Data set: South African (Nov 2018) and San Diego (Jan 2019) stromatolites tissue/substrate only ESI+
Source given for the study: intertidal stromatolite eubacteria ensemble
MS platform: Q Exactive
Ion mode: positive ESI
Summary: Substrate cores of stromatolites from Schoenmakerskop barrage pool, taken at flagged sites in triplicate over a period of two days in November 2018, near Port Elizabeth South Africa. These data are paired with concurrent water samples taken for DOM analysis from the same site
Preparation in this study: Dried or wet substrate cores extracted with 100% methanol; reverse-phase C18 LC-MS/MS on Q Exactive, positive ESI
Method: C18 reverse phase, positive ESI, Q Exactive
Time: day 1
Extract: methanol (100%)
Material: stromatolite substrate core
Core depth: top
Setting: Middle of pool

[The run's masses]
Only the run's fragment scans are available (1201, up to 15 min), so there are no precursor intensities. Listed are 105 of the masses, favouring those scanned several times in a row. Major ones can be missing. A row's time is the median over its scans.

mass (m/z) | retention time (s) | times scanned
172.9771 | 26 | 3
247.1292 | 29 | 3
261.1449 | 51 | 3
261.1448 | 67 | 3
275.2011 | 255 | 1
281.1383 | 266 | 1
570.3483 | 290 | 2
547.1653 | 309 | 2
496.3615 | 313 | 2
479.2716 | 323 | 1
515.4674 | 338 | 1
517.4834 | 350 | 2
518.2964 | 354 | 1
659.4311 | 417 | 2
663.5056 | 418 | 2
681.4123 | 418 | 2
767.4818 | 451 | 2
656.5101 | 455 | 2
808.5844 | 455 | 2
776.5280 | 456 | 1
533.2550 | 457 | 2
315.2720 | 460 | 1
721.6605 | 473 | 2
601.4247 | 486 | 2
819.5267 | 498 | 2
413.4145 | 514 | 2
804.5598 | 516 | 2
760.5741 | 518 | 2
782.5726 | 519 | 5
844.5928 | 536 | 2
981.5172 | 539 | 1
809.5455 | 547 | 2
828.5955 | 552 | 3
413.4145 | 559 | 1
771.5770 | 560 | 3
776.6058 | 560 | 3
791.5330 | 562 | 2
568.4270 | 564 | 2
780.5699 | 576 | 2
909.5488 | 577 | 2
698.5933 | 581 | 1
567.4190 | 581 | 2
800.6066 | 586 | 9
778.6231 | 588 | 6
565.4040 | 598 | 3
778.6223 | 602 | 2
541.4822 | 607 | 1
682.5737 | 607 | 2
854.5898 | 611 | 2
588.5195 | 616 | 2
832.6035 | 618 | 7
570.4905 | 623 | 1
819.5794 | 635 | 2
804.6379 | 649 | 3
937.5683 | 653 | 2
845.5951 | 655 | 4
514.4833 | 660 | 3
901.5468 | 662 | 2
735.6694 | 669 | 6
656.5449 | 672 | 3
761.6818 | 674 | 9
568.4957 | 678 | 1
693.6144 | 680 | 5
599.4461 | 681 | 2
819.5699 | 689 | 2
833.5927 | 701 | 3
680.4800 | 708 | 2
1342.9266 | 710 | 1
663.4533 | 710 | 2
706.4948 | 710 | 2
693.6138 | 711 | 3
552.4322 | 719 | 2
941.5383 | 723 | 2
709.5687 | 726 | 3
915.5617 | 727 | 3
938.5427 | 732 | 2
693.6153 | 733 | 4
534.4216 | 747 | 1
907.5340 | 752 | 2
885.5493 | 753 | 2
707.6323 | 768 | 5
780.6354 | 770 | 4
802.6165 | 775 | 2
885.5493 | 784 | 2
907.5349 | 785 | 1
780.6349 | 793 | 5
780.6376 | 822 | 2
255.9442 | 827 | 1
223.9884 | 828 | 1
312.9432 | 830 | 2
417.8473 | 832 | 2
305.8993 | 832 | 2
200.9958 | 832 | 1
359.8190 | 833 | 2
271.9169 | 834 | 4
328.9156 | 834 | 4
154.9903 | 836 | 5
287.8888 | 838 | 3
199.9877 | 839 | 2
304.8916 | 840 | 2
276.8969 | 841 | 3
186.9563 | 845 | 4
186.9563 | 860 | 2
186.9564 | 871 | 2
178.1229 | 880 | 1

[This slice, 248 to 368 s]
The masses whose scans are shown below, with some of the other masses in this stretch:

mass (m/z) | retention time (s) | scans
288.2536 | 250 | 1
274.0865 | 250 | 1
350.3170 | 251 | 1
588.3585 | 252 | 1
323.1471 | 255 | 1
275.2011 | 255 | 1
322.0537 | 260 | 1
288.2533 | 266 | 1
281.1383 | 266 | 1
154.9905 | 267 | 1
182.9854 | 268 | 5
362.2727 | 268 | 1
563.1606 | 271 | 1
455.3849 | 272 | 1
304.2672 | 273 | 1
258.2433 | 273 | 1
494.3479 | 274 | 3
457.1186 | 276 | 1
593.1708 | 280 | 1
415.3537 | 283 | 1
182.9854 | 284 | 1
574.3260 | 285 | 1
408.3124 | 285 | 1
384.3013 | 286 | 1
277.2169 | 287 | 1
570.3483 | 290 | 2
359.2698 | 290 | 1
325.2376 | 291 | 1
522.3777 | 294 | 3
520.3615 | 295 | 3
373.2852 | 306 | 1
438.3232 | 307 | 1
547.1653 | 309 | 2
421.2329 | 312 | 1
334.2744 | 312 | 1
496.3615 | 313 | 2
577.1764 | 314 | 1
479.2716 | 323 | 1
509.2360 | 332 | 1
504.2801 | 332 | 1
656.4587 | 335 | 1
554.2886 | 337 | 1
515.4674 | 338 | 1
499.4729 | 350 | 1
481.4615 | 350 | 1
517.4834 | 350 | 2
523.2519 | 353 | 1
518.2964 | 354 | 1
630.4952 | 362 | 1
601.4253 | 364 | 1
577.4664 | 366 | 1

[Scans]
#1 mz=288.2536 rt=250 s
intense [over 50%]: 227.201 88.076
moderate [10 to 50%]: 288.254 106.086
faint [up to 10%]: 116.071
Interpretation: Level 2: Lauryl diethanolamide | C16H33NO3 | [M+H]+ | CCCCCCCCCCCC(=O)N(CCO)CCO The spectrum does not place double bonds or branches. Compound class: Lipids and lipid-like molecules / Fatty Acyls.
Annotated peaks:
88.076 = C4H10NO+
106.086 = C4H12NO2+
227.201 = C14H27O2+
288.254 = C16H34NO3+ precursor

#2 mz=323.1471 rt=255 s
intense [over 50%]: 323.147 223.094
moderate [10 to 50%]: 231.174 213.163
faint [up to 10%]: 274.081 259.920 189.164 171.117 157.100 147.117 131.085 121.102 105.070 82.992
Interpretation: Low-mass fragments fit 171.117 C13H15+, 147.117 C11H15+, 131.085 C10H11+, 121.102 C9H13+, 105.070 C8H9+.

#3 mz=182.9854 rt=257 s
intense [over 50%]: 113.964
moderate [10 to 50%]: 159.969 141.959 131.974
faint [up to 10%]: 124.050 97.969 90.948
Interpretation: Likely inorganic or metal-containing ion.

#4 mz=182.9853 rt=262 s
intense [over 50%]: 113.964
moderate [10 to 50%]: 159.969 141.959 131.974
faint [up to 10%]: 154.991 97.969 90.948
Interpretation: Likely inorganic or metal-containing ion.

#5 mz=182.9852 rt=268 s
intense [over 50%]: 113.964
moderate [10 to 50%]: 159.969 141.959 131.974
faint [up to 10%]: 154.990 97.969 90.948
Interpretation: Likely inorganic or metal-containing ion.

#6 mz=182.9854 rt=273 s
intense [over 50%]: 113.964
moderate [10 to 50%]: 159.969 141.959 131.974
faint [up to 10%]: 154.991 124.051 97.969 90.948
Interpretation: Likely inorganic or metal-containing ion.

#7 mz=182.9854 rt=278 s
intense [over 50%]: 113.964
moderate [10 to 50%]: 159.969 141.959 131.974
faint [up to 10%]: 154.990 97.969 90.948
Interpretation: Likely inorganic or metal-containing ion.

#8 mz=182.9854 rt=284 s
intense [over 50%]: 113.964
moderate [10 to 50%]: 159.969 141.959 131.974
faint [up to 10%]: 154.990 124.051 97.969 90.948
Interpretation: Likely inorganic or metal-containing ion.

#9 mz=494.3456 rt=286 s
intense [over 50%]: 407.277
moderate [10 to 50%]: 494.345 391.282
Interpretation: Best ion formula, uncertain: C26H49NNaO6+.
Annotated peaks:
391.282 = C22H40NaO4+
494.345 = C26H49NNaO6+ precursor

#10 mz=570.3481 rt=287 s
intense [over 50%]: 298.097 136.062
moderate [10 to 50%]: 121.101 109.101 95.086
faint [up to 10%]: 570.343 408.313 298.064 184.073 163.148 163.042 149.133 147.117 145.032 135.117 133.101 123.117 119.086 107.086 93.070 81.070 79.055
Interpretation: Best ion formula, uncertain: C30H51NO7P+. The selected precursor is its M+2 isotope peak.

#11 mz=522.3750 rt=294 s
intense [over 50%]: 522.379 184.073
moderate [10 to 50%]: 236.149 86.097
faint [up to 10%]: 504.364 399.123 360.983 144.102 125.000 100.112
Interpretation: Low-mass fragments fit 100.112 C6H14N+, 86.097 C5H12N+.

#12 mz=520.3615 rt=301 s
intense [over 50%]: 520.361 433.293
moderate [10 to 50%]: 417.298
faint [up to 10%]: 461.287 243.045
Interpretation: Best ion formula, uncertain: C28H51NNaO6+. This scan alone may not settle the call.
Annotated peaks:
461.287 = C25H42NaO6+
520.361 = C28H51NNaO6+ precursor

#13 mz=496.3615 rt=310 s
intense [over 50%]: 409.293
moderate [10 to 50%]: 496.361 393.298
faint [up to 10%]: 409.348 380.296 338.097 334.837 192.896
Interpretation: Best ion formula, uncertain: C26H51NNaO6+. This scan alone may not settle the call.

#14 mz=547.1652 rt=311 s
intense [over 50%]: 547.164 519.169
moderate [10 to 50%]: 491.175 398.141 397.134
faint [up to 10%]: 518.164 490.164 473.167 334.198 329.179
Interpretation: Precursor loses CO to 519.169. Ranked ion formulas (unconfirmed): C21H32NaO15+, score 0.19.

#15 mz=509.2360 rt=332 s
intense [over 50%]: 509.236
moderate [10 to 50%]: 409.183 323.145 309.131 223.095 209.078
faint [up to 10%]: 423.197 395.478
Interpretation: Likely formula C24H38O10 ([M+Na]+, ion C24H38NaO10+). Another ion of the same compound would help confirm this.
Annotated peaks:
209.078 = C9H14NaO4+
223.095 = C10H16NaO4+
309.131 = C14H22NaO6+
323.145 = C15H24NaO6+
409.183 = C19H30NaO8+
423.197 = C20H32NaO8+
509.236 = C24H38NaO10+ precursor

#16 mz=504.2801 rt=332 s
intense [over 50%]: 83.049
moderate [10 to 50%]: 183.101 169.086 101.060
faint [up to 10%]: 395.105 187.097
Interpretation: Elutes with scan 15, and the two masses fit one molecule, C24H38O10, as [M+Na]+ there and [M+NH4]+ here. The ion is then C24H42NO10+.
Annotated peaks:
83.049 = C5H7O+
101.060 = C5H9O2+
169.086 = C9H13O3+
183.101 = C10H15O3+
187.097 = C9H15O4+

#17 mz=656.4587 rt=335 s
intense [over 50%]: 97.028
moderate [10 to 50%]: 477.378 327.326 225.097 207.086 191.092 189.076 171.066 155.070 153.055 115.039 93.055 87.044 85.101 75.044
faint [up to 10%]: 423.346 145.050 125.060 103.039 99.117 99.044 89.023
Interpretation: Likely formula C32H62O12 ([M+NH4]+, ion C32H66NO12+).
Annotated peaks:
75.044 = C3H7O2+
85.101 = C6H13+
87.044 = C4H7O2+
89.023 = C3H5O3+
93.055 = C3H9O3+
97.028 = C5H5O2+
99.044 = C5H7O2+
99.117 = C7H15+
103.039 = C4H7O3+
115.039 = C5H7O3+
125.060 = C7H9O2+
145.050 = C6H9O4+
153.055 = C8H9O3+
155.070 = C8H11O3+
171.066 = C8H11O4+
189.076 = C8H13O5+
191.092 = C8H15O5+
207.086 = C8H15O6+
225.097 = C8H17O7+
327.326 = C21H43O2+
477.378 = C26H53O7+

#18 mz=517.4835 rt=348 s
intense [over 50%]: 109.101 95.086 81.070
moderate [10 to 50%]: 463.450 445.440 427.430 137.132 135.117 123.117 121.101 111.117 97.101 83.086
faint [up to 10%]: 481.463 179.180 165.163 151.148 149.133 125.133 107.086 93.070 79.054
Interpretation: Likely formula C31H64O5 ([M+H]+, ion C31H65O5+). Class: Fatty Acyls.
Annotated peaks:
79.054 = C6H7+
81.070 = C6H9+
83.086 = C6H11+
93.070 = C7H9+
95.086 = C7H11+
97.101 = C7H13+
107.086 = C8H11+
109.101 = C8H13+
111.117 = C8H15+
121.101 = C9H13+
123.117 = C9H15+
125.133 = C9H17+
135.117 = C10H15+
137.132 = C10H17+
149.133 = C11H17+
151.148 = C11H19+
165.163 = C12H21+
179.180 = C13H23+
427.430 = C31H55+
445.440 = C31H57O+
463.450 = C31H59O2+
481.463 = C31H61O3+

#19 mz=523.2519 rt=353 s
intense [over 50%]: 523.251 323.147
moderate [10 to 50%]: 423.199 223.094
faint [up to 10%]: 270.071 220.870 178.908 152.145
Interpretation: Likely formula C25H40O10 ([M+Na]+, ion C25H40NaO10+).
Ranked candidates for C25H40O10 [M+Na]+:
CCC1CC(=O)OC(CC)CC(=O)OC(CC)CC(=O)OC(CC)CC(=O)OC(CC)CC(=O)O1: 0.24
CC1OC(=O)C(C)C(C)OC(=O)C(C)C(C)OC(=O)C(C)C(C)OC(=O)C(C)C(C)OC(=O)C1C (in silico): 0.05
CCCC1OC(=O)C(CCC)OC(=O)C(CCC)OC(=O)C(CCC)OC(=O)C(CCC)OC1=O (in silico): 0.03
other: 0.68
Annotated peaks:
223.094 = C10H16NaO4+
323.147 = C15H24NaO6+
423.199 = C20H32NaO8+
523.251 = C25H40NaO10+ precursor

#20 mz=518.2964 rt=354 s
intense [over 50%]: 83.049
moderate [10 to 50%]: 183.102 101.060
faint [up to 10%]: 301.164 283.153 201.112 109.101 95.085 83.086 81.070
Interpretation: Elutes with scan 19, and the two masses fit one molecule, C25H40O10, as [M+Na]+ there and [M+NH4]+ here. That would make the ion C25H44NO10+.
Ranked candidates for C25H40O10 [M+NH4]+:
CCC1CC(=O)OC(CC)CC(=O)OC(CC)CC(=O)OC(CC)CC(=O)OC(CC)CC(=O)O1: 0.14
other: 0.86
Annotated peaks:
81.070 = C6H9+
83.049 = C5H7O+
95.085 = C7H11+
101.060 = C5H9O2+
183.102 = C10H15O3+
201.112 = C10H17O4+

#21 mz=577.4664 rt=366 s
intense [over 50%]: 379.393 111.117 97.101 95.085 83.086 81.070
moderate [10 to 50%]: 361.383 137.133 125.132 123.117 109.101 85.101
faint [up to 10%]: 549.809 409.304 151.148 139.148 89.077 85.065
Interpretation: Likely CC(O)CCCCCCCCCCCCCCCCCCCCCC(O)CCOC1OC(CO)C(O)C(O)C1O or a close isomer (C32H64O8, [M+H]+). Class: Fatty Acyls.
Annotated peaks:
81.070 = C6H9+
83.086 = C6H11+
85.065 = C5H9O+
85.101 = C6H13+
95.085 = C7H11+
97.101 = C7H13+
109.101 = C8H13+
111.117 = C8H15+
123.117 = C9H15+
125.132 = C9H17+
137.133 = C10H17+
139.148 = C10H19+
151.148 = C11H19+
379.393 = C26H51O+

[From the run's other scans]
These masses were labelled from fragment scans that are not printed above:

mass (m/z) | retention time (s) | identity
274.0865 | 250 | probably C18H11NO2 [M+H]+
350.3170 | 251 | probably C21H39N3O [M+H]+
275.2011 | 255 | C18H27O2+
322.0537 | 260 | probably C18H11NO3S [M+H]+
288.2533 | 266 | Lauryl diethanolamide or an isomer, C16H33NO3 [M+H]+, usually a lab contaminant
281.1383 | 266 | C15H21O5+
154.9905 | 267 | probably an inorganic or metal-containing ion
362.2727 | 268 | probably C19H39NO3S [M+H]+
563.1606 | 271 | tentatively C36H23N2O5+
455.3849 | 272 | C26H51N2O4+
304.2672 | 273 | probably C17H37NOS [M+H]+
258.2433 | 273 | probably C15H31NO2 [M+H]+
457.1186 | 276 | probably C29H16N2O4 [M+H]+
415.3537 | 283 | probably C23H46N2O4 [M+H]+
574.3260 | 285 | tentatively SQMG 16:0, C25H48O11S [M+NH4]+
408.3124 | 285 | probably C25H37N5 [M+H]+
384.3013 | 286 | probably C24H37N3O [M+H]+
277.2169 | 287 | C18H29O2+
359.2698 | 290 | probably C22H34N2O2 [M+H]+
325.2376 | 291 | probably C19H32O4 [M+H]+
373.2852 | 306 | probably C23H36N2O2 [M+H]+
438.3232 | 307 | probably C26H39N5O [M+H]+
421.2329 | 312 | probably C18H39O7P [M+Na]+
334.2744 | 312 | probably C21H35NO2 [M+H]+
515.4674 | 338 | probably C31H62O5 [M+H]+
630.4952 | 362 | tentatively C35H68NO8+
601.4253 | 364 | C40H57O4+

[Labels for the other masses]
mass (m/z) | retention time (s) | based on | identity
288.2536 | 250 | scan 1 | putatively Lauryl diethanolamide or an isomer, C16H33NO3 [M+H]+, usually a lab contaminant
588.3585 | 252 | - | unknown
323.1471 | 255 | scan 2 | unknown
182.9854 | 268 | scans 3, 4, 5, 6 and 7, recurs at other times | probably an inorganic or metal-containing ion (perhaps background, or a peak's tail)
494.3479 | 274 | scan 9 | tentatively C26H49NNaO6+
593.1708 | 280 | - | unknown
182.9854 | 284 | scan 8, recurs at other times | probably an inorganic or metal-containing ion (perhaps background, or a peak's tail)
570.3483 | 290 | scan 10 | perhaps an isotope peak of C30H51NO7P+
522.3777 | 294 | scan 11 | unknown
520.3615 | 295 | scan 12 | tentatively C28H51NNaO6+
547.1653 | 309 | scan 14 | unknown
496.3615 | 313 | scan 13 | tentatively C26H51NNaO6+
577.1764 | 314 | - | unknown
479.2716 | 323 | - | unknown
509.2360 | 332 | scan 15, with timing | probably [M+Na]+ of the molecule that gives 504.2801 (C24H38O10)
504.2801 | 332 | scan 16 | probably C24H38O10 [M+NH4]+
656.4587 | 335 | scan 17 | probably C32H62O12 [M+NH4]+
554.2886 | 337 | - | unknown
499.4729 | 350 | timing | probably [M+H-H2O]+ of the molecule that gives 517.4834 (C31H64O5)
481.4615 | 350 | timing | probably [M+H-2H2O]+ of the molecule that gives 517.4834 (C31H64O5)
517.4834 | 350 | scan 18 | probably C31H64O5 [M+H]+
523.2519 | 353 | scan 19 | probably C25H40O10 [M+Na]+
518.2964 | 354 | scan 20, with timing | probably [M+NH4]+ of the molecule that gives 523.2519 (C25H40O10)
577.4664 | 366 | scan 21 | likely CC(O)CCCCCCCCCCCCCCCCCCCCCC(O)CCOC1OC(CO)C(O)C(O)C1O or an isomer, C32H64O8 [M+H]+

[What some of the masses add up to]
- At 332 s, 2 masses probably come from one molecule, C24H38O10: 504.2801 [M+NH4]+ and 509.2360 [M+Na]+.
- At 350 s, 3 masses probably come from one molecule, C31H64O5: 517.4834 [M+H]+, 499.4729 [M+H-H2O]+ and 481.4615 [M+H-2H2O]+.
- At 353 s, 2 masses probably come from one molecule, C25H40O10: 523.2519 [M+Na]+ and 518.2964 [M+NH4]+.